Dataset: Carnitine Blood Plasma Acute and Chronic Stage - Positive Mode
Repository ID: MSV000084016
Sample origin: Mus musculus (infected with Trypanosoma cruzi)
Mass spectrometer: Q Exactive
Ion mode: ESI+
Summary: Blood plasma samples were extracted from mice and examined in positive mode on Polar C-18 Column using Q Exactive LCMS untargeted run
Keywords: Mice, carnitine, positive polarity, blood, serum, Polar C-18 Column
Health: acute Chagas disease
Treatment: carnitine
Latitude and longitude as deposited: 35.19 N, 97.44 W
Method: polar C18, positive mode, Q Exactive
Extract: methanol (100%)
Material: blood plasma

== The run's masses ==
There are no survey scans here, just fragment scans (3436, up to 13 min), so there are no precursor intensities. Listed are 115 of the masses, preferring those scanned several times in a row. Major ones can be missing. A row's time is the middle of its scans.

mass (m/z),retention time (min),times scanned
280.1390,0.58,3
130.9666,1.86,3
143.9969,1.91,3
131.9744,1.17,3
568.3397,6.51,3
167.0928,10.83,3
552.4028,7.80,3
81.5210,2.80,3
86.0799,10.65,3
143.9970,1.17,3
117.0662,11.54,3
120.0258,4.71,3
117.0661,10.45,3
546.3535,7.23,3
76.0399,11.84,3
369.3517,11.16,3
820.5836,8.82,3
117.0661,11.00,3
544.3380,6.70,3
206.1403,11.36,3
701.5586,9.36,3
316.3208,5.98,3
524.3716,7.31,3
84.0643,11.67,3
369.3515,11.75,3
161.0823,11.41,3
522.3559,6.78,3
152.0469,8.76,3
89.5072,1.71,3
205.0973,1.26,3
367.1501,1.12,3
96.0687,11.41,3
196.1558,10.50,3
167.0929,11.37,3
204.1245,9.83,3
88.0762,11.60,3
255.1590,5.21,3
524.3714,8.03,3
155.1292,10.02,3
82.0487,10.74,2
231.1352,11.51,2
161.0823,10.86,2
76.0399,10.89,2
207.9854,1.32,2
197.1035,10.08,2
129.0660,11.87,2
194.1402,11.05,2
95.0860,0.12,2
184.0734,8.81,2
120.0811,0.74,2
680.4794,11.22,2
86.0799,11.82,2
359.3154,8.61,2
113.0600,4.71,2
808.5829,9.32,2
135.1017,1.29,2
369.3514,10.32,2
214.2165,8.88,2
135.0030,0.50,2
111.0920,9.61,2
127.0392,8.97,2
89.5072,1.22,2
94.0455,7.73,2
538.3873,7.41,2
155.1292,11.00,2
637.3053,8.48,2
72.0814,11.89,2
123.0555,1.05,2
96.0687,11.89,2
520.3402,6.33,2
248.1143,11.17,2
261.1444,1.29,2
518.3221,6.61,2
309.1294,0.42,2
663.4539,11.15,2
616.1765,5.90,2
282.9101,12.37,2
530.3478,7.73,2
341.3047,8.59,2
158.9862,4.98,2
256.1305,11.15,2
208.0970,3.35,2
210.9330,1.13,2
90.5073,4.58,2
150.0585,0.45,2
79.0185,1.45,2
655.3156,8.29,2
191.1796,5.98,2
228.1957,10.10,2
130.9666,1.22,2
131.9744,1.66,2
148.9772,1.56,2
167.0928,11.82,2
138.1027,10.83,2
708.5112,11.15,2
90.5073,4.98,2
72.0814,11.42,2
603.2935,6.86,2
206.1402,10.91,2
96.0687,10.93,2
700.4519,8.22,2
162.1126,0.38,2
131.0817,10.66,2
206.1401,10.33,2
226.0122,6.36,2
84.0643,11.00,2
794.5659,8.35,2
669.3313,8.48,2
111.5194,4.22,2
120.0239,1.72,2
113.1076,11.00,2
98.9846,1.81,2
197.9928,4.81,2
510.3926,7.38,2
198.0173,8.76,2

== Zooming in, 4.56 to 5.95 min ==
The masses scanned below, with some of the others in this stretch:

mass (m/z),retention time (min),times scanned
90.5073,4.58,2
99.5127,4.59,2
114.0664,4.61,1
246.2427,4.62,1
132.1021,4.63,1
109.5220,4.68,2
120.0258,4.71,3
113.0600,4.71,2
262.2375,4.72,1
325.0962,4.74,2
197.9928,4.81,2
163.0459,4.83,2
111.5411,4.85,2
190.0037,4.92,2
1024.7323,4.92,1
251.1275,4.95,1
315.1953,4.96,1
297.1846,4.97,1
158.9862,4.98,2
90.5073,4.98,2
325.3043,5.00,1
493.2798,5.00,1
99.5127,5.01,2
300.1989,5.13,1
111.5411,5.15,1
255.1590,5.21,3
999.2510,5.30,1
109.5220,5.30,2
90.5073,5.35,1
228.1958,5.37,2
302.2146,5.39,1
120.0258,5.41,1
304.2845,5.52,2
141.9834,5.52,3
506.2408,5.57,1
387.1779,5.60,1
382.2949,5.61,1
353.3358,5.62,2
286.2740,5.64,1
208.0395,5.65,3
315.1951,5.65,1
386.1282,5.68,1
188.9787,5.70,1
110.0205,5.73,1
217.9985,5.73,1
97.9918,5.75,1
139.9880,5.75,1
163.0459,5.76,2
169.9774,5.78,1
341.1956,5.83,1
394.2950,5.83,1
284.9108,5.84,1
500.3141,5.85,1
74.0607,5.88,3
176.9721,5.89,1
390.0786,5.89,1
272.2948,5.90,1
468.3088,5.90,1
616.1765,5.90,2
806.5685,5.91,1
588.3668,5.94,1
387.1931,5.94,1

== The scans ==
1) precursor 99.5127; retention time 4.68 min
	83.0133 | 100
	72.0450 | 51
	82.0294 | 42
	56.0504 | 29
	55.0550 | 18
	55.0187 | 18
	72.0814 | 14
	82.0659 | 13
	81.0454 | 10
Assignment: Unknown.

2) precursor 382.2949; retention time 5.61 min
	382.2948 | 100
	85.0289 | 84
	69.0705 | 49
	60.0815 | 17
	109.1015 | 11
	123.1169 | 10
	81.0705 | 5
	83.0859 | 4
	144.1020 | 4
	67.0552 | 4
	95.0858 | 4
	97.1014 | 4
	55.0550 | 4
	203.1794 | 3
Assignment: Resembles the [M+H]+ spectrum of CAR 18:2 (m/z 424.3421); the precursor differs by -C3H6. Likely C22H39NO4, observed as [M+H]+. Reads as C3H6 fewer (shorter chain). The formula is firmer than the structure.

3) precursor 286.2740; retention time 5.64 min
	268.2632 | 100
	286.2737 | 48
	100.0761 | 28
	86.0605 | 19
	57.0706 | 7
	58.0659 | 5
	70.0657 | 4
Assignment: Likely formula C17H35NO2 ([M+H]+, ion C17H36NO2+). Confidence 0.90.

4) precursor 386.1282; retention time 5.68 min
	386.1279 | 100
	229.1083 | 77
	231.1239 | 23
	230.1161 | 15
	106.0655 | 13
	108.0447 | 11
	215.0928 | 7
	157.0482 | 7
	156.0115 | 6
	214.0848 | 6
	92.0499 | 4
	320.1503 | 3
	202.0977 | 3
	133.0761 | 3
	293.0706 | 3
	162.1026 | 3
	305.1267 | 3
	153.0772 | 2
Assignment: Level 3: related to the [M+H]+ ion of Sulfapyrazole, Cc1cc(NS(=O)(=O)c2ccc(N)cc2)n(-c2ccccc2)n1, with +C2H3NO (+57.0215 Da). Likely C18H19N5O3S, observed as [M+H]+. Treat the relationship as a lead only.

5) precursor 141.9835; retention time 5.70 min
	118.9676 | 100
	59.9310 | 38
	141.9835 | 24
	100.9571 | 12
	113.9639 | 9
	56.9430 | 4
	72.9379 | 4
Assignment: Likely inorganic or metal-containing ion. Confidence 0.80.

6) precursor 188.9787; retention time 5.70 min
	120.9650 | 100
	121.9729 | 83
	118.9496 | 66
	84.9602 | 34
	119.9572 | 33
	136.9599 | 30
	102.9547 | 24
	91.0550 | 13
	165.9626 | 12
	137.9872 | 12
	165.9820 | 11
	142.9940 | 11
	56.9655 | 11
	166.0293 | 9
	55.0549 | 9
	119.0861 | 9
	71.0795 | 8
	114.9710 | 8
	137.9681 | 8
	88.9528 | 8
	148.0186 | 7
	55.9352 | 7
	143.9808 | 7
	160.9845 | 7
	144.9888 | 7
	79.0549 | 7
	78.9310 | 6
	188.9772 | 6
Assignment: Likely inorganic or metal-containing ion. Confidence 0.80.

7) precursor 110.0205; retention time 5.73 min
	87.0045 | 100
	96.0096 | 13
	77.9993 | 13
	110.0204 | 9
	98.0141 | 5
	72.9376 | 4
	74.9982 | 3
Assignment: Likely inorganic or metal-containing ion. This scan alone may not settle the call. Confidence 0.90.

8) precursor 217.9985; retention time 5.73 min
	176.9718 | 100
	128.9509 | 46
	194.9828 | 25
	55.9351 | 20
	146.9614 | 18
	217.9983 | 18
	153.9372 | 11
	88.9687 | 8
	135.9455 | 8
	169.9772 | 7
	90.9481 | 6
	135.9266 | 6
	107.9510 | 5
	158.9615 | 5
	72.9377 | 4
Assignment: Likely inorganic or metal-containing ion. Confidence 0.80.

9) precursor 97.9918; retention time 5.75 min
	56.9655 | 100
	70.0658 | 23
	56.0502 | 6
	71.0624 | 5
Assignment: Likely inorganic or metal-containing ion. This scan alone may not settle the call. Confidence 0.78.

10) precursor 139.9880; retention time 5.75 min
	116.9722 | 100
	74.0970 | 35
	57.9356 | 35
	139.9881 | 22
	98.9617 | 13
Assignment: Likely inorganic or metal-containing ion. This scan alone may not settle the call. Confidence 0.78.

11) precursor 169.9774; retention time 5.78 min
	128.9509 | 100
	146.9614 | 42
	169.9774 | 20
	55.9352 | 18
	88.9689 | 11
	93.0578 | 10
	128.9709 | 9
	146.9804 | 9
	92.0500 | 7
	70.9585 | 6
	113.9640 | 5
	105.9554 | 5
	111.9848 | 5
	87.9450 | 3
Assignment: Likely inorganic or metal-containing ion. Confidence 0.80.

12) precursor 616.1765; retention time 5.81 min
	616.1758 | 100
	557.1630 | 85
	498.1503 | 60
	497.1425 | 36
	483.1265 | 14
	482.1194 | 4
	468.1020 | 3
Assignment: Formula candidates: C40H26NO6+ 0.10.

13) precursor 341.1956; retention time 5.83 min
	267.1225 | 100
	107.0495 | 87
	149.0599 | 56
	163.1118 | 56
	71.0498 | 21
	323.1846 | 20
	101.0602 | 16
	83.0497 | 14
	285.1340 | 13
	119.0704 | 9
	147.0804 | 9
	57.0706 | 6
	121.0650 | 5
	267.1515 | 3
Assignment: The ion is C18H29O6+. Confidence 1.00. Class: Benzene and substituted derivatives.

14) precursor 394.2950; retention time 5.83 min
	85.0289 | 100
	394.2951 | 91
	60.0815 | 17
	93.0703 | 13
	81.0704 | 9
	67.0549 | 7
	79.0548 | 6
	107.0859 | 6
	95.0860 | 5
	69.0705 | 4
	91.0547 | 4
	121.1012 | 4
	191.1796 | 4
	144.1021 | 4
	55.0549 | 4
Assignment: The ion is C23H40NO4+. Confidence 1.00. Class: Fatty Acyls.

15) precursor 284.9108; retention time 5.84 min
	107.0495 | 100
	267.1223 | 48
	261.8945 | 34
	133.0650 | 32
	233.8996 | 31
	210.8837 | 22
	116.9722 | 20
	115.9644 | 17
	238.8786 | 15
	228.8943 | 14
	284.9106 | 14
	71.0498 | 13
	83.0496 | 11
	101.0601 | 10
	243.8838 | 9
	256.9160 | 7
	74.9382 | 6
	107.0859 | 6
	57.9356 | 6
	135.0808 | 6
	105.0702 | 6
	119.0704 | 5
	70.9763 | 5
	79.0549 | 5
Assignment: Likely inorganic or metal-containing ion. This scan alone may not settle the call. Confidence 0.78.

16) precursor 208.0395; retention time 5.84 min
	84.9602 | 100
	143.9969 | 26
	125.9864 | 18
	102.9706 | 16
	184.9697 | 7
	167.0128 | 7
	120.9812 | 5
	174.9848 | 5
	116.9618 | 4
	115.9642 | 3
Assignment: Likely calcium adduct ion: CaC7H10N3O2+. Confidence 0.80.

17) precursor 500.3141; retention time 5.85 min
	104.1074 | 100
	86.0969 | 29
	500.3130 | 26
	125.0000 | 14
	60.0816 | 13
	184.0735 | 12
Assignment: The ion is C26H47NO6P+. Confidence 0.97. Class: Glycerophospholipids.

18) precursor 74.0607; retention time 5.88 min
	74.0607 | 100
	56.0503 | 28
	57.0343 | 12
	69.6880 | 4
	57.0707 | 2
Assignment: Ion formula probably C3H8NO+. Confidence 0.89.
Ranked candidates for C3H7NO [M+H]+:
- 0.15 2-aminoprop-2-en-1-ol, C=C(N)CO
- 0.11 N-Methylacetamide, CNC(C)=O
- 0.09 Propanamide, CCC(N)=O
- 0.08 3-aminoprop-2-en-1-ol, NC=CCO
- 0.07 Aminoacetone, CC(=O)CN
- 0.50 not listed

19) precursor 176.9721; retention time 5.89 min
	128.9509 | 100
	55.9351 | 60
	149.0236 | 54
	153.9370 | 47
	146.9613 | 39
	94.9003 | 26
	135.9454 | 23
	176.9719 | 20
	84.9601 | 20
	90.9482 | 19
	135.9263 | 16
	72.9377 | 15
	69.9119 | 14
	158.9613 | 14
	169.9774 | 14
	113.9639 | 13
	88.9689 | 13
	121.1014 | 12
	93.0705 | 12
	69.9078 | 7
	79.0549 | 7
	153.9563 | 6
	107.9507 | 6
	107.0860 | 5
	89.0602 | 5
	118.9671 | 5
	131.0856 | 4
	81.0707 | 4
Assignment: Likely inorganic or metal-containing ion. Confidence 0.80.

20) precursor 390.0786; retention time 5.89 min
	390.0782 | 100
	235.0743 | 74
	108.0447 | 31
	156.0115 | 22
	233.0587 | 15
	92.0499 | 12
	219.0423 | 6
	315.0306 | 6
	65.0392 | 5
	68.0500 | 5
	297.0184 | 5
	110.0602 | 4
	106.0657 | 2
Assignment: Ion formula probably C17H17ClN5O2S+. Confidence 0.62.

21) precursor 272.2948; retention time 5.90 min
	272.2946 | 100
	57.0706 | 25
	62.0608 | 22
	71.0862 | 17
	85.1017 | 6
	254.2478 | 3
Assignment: Likely formula C17H37NO ([M+H]+, ion C17H38NO+). Confidence 0.99.
Ranked candidates for C17H37NO [M+H]+:
- 0.12 CCCCCCCCCCCCCC(C)NCCO (in silico)
- 0.10 2-pentadecoxyethanamine, CCCCCCCCCCCCCCCOCCN
- 0.78 not listed

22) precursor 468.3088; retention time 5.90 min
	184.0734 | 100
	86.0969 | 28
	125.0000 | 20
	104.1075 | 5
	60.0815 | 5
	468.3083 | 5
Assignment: LPC 14:0, C22H46NO7P, [M+H]+; lysophosphatidylcholine by its class-specific fragments.

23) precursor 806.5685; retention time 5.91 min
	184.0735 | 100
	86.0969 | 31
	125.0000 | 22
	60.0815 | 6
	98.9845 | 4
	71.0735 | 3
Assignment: Fragments are those of a phosphatidylcholine. Mass fits PC 38:6, C46H80NO8P, as [M+H]+.

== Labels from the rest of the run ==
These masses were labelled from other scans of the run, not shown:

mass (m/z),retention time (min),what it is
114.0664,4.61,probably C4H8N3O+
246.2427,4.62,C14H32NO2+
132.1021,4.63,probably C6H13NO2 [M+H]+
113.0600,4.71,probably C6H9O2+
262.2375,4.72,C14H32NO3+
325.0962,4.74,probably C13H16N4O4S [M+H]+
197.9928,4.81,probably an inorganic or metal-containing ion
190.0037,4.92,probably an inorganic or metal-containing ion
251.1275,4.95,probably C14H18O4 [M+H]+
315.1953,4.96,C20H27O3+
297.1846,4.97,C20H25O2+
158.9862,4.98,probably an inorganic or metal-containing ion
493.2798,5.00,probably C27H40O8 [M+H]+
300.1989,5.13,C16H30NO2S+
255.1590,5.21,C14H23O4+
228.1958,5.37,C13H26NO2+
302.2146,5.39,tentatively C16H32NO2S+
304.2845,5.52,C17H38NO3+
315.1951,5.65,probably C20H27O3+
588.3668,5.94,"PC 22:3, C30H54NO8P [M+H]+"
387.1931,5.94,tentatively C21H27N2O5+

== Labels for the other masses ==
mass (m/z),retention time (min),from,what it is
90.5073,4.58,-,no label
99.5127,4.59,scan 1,no label
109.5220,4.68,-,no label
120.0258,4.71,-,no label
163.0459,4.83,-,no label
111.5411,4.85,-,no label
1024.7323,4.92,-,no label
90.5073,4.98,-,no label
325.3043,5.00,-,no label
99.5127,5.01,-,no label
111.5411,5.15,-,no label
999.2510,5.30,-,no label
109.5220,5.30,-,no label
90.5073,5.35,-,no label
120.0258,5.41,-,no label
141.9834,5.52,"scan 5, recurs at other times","probably an inorganic or metal-containing ion (perhaps background, or a peak's tail)"
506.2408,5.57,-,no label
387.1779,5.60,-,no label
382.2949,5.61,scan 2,probably C22H39NO4 [M+H]+
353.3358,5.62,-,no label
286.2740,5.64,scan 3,probably C17H35NO2 [M+H]+
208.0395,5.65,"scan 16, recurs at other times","probably a calcium adduct ion (perhaps background, or a peak's tail)"
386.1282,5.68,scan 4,probably C18H19N5O3S [M+H]+
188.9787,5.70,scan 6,probably an inorganic or metal-containing ion
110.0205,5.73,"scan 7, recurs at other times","probably an inorganic or metal-containing ion (perhaps background, or a peak's tail)"
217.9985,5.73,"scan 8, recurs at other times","probably an inorganic or metal-containing ion (perhaps background, or a peak's tail)"
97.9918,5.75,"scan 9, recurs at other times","probably an inorganic or metal-containing ion (perhaps background, or a peak's tail)"
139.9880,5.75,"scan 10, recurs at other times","probably an inorganic or metal-containing ion (perhaps background, or a peak's tail)"
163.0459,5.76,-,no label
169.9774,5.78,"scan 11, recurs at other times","probably an inorganic or metal-containing ion (perhaps background, or a peak's tail)"
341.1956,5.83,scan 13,C18H29O6+
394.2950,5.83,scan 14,C23H40NO4+
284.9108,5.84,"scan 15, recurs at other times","probably an inorganic or metal-containing ion (perhaps background, or a peak's tail)"
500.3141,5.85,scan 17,C26H47NO6P+
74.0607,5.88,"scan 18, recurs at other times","tentatively C3H8NO+ (perhaps background, or a peak's tail)"
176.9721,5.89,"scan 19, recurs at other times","probably an inorganic or metal-containing ion (perhaps background, or a peak's tail)"
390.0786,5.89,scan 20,tentatively C17H17ClN5O2S+
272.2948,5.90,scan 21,probably C17H37NO [M+H]+
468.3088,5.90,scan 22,"LPC 14:0, C22H46NO7P [M+H]+"
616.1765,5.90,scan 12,no label
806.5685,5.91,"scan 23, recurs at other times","PC 38:6, C46H80NO8P [M+H]+ (perhaps background, or a peak's tail)"